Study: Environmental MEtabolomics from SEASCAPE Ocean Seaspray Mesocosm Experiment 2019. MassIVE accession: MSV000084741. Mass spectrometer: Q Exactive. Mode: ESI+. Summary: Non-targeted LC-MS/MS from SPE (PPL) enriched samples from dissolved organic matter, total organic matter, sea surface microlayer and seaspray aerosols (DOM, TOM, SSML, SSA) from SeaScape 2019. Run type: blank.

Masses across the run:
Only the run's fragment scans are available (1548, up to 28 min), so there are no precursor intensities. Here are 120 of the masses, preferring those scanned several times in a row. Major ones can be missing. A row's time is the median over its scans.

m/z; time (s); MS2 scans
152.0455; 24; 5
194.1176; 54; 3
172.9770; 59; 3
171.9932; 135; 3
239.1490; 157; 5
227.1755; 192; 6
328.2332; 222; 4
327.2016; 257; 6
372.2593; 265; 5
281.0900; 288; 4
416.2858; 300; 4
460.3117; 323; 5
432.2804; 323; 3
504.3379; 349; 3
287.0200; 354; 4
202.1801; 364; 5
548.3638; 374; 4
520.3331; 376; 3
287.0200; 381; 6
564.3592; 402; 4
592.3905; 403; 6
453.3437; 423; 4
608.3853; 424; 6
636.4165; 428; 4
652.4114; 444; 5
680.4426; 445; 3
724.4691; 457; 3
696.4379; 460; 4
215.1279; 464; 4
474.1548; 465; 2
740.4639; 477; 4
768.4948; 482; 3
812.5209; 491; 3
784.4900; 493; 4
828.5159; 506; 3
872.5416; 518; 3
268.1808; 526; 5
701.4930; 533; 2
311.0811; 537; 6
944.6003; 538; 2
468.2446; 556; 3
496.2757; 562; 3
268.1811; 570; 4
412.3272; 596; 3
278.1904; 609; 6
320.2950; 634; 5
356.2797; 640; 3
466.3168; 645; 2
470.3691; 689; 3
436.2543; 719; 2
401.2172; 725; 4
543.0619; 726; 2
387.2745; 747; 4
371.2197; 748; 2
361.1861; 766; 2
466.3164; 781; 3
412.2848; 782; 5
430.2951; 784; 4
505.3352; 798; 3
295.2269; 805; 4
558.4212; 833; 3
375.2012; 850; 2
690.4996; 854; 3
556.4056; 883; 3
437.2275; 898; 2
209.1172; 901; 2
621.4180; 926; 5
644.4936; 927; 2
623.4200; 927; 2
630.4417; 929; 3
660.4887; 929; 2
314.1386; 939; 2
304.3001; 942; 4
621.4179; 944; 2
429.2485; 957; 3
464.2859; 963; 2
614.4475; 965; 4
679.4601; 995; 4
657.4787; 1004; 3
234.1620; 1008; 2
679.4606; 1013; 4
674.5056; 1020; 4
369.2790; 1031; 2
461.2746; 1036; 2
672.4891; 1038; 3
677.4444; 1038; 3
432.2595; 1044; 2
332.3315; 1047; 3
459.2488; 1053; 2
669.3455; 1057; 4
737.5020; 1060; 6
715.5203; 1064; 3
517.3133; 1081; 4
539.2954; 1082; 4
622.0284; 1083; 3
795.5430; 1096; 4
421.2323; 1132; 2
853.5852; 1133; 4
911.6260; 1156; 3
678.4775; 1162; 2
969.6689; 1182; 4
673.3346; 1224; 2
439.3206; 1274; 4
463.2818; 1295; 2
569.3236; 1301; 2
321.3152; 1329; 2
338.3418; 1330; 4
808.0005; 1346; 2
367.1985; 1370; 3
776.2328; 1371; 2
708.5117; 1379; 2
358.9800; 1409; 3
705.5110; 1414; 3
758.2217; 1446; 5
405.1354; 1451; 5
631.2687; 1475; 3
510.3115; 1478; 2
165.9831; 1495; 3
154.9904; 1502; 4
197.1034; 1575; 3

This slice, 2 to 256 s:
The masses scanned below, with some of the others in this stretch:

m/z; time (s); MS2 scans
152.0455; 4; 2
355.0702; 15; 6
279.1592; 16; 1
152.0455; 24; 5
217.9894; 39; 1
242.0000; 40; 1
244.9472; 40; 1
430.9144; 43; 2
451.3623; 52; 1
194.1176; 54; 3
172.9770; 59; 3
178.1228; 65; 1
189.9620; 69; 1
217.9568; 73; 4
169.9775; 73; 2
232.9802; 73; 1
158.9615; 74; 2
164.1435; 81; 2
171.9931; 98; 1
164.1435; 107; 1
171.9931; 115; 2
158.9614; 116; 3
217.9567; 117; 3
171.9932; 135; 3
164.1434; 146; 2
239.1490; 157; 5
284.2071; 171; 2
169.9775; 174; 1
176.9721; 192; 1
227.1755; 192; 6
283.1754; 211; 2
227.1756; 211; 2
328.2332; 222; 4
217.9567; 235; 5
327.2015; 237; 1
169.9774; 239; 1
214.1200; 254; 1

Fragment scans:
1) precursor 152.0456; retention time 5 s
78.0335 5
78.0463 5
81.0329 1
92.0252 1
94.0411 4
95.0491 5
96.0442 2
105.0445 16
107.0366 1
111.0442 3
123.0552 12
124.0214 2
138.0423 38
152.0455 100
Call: The ion is C6H6N3O2+.

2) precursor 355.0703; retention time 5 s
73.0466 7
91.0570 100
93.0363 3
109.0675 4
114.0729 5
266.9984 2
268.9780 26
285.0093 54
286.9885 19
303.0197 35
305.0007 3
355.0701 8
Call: Likely siloxane background ion.

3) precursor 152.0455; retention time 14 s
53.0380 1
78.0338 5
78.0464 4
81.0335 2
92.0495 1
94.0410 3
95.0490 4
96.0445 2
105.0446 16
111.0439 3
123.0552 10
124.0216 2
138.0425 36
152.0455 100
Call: The ion is C6H6N3O2+.

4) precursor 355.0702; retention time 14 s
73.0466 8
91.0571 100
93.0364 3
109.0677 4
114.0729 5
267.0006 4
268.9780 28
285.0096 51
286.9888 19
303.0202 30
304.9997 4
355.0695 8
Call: Likely siloxane background ion.

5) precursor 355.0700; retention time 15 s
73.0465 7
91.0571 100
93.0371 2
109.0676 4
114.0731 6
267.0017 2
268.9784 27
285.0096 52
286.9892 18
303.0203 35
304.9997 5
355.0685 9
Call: Likely siloxane background ion. A better scan would help confirm this.

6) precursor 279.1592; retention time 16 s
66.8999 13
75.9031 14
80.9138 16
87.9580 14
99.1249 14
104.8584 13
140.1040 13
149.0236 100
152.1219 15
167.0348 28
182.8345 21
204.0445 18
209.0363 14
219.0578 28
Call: The ion is C16H23O4+.

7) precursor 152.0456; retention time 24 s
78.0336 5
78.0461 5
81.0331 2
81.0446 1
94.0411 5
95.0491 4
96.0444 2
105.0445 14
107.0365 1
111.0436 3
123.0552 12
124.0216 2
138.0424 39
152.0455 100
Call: The ion is C6H6N3O2+.

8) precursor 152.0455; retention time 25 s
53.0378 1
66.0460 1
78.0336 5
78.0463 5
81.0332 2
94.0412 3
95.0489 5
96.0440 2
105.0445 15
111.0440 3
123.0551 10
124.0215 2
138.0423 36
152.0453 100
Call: The ion is C6H6N3O2+.

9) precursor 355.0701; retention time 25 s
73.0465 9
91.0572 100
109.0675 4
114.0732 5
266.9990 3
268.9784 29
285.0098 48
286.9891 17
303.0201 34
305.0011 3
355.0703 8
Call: Likely siloxane background ion.

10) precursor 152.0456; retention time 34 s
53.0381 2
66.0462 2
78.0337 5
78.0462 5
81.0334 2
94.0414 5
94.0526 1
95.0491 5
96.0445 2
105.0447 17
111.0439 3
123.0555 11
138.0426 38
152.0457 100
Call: The ion is C6H6N3O2+.

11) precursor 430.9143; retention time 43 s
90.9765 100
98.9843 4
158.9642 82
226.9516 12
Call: Likely salt cluster ion.

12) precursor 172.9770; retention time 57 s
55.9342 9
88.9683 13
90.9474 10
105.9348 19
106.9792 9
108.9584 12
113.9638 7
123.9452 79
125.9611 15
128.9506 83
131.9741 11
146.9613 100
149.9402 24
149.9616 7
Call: Likely inorganic or metal-containing ion.

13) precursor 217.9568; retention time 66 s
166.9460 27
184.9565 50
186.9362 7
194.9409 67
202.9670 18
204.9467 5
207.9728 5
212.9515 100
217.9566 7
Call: Likely inorganic or metal-containing ion.

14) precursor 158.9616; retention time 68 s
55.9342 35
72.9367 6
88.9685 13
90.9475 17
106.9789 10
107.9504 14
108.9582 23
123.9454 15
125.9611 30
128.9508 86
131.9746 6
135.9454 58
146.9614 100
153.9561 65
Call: Likely salt cluster ion.

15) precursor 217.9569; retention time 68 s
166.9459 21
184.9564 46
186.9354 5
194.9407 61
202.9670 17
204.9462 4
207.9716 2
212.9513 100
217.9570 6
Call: Likely inorganic or metal-containing ion.

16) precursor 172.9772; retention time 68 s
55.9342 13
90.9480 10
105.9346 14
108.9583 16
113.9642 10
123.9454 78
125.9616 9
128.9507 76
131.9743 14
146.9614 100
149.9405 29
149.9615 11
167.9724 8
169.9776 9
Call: Likely inorganic or metal-containing ion.

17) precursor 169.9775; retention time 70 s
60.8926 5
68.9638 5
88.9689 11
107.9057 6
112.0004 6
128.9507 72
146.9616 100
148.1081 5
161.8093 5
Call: Likely inorganic or metal-containing ion.

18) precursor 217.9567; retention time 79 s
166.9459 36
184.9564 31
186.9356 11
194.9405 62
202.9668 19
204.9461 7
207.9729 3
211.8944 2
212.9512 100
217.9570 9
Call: Likely inorganic or metal-containing ion.

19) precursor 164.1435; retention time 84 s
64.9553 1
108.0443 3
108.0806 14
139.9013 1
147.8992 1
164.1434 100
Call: Likely formula C11H17N ([M+H]+, ion C11H18N+). A better scan would help confirm this.
Peaks: 108.0806 = C7H10N+ loss of C4H8; 164.1434 = C11H18N+ precursor

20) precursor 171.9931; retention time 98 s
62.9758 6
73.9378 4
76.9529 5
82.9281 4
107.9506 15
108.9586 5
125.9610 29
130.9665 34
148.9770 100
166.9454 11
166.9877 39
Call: Likely inorganic or metal-containing ion.

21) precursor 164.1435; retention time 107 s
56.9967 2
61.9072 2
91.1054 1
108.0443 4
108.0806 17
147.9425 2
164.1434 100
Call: Likely formula C11H17N ([M+H]+, ion C11H18N+).
Peaks: 108.0806 = C7H10N+ loss of C4H8; 164.1434 = C11H18N+ precursor

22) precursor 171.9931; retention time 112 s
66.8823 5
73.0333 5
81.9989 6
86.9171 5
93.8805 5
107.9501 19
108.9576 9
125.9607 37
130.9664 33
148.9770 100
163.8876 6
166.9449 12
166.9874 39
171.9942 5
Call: Likely inorganic or metal-containing ion.

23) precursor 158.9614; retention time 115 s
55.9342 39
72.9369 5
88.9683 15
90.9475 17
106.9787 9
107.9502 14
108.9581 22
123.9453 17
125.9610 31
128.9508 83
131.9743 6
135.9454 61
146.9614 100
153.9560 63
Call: Likely salt cluster ion.

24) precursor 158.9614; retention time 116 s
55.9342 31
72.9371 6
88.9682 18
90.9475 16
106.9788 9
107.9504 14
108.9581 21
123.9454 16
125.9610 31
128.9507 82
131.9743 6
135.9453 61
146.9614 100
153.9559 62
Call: Likely salt cluster ion.

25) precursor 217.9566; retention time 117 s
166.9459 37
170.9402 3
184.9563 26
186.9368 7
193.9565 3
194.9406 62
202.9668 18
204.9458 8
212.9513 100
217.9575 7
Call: Likely inorganic or metal-containing ion.

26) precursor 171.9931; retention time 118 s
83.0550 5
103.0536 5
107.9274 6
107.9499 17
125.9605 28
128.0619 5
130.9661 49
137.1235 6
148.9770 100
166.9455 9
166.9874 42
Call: Likely inorganic or metal-containing ion.

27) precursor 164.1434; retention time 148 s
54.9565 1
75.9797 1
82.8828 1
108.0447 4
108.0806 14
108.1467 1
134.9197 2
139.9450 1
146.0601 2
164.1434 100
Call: Likely formula C11H17N ([M+H]+, ion C11H18N+).
Peaks: 108.0806 = C7H10N+ loss of C4H8; 164.1434 = C11H18N+ precursor

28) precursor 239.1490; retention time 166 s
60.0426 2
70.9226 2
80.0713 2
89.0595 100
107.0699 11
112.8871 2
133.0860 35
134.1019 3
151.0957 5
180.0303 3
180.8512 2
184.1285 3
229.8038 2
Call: The ion is C10H23O6+. Likely class: Organooxygen compounds. May be an in-source fragment.
Peaks: 89.0595 = C4H9O2+ loss of C6H14O4; 107.0699 = C4H11O3+ loss of C6H12O3; 133.0860 = C6H13O3+ loss of C4H10O3; 151.0957 = C6H15O4+ loss of C4H8O2

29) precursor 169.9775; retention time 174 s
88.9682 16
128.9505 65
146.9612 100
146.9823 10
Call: Likely inorganic or metal-containing ion.

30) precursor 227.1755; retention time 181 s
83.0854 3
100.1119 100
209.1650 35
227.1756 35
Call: The ion is C12H23N2O2+.
Peaks: 100.1119 = C6H14N+ loss of C6H9NO2; 209.1650 = C12H21N2O+ loss of H2O; 227.1756 = C12H23N2O2+ precursor

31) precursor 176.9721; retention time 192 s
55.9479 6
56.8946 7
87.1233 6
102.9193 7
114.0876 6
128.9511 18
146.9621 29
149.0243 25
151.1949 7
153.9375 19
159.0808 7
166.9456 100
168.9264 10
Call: Likely inorganic or metal-containing ion.

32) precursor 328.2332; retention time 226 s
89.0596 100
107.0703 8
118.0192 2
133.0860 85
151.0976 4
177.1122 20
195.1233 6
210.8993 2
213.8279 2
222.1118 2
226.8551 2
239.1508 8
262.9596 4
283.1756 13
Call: Likely formula C14H30O7 ([M+NH4]+, ion C14H34NO7+).
Possible structures for C14H30O7 [M+NH4]+ (probability): CCOCCOCCOCCOCCOCCOCCO, p=0.48; CCC(O)COCCOCCOCCOCCOCCO, p=0.03; not listed, p=0.49
Peaks: 89.0596 = C4H9O2+; 107.0703 = C4H11O3+; 133.0860 = C6H13O3+; 177.1122 = C8H17O4+; 195.1233 = C8H19O5+ loss of C6H15NO2; 283.1756 = C12H27O7+ loss of C2H7N

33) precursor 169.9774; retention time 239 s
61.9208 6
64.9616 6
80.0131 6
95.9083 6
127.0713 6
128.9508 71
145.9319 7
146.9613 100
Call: Likely inorganic or metal-containing ion.

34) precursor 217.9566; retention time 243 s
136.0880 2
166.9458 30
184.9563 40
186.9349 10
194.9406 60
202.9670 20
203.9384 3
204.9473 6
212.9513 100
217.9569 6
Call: Likely inorganic or metal-containing ion.

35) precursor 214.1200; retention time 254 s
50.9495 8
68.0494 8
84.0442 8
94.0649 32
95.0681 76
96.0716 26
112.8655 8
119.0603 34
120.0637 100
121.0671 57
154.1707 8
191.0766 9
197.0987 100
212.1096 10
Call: Low-mass fragments fit 94.0649 C6H8N+, 84.0442 C4H6NO+, 68.0494 C4H6N+. No formula scored well. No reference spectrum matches.

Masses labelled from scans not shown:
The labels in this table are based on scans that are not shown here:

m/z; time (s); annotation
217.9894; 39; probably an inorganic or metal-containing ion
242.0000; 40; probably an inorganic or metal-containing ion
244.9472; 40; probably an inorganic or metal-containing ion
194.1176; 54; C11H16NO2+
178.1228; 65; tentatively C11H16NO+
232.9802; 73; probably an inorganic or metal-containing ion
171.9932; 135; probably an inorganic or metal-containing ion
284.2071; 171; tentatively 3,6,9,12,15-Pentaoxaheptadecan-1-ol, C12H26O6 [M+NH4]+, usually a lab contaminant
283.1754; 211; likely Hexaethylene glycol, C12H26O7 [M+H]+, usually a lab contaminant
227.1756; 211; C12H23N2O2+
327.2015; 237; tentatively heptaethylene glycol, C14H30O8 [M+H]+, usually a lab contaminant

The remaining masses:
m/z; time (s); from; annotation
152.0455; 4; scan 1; probably C6H6N3O2+
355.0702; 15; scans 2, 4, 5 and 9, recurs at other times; probably a siloxane background ion (perhaps background, or a peak's tail)
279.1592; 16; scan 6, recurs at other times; probably C16H23O4+ (perhaps background, or a peak's tail)
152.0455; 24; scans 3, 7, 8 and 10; probably C6H6N3O2+
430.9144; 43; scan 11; probably a salt cluster ion
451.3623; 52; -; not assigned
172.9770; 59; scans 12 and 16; probably an inorganic or metal-containing ion
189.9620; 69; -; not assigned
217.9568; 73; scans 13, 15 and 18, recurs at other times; probably an inorganic or metal-containing ion (perhaps background, or a peak's tail)
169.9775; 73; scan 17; probably an inorganic or metal-containing ion
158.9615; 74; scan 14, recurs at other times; probably a salt cluster ion (perhaps background, or a peak's tail)
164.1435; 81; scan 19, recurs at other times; probably C11H17N [M+H]+ (perhaps background, or a peak's tail)
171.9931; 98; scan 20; probably an inorganic or metal-containing ion
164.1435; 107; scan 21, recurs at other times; probably C11H17N [M+H]+ (perhaps background, or a peak's tail)
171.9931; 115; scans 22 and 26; probably an inorganic or metal-containing ion
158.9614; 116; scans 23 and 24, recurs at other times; probably a salt cluster ion (perhaps background, or a peak's tail)
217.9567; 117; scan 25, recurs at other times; probably an inorganic or metal-containing ion (perhaps background, or a peak's tail)
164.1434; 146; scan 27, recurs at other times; probably C11H17N [M+H]+ (perhaps background, or a peak's tail)
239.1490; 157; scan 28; C10H23O6+, in a PEG-type series, so probably a contaminant
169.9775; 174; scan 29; probably an inorganic or metal-containing ion
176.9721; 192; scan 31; probably an inorganic or metal-containing ion
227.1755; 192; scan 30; C12H23N2O2+
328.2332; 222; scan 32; probably C14H30O7 [M+NH4]+, in a PEG-type series, so probably a contaminant
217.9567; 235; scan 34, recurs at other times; probably an inorganic or metal-containing ion (perhaps background, or a peak's tail)
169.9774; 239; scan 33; probably an inorganic or metal-containing ion
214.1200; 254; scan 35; not assigned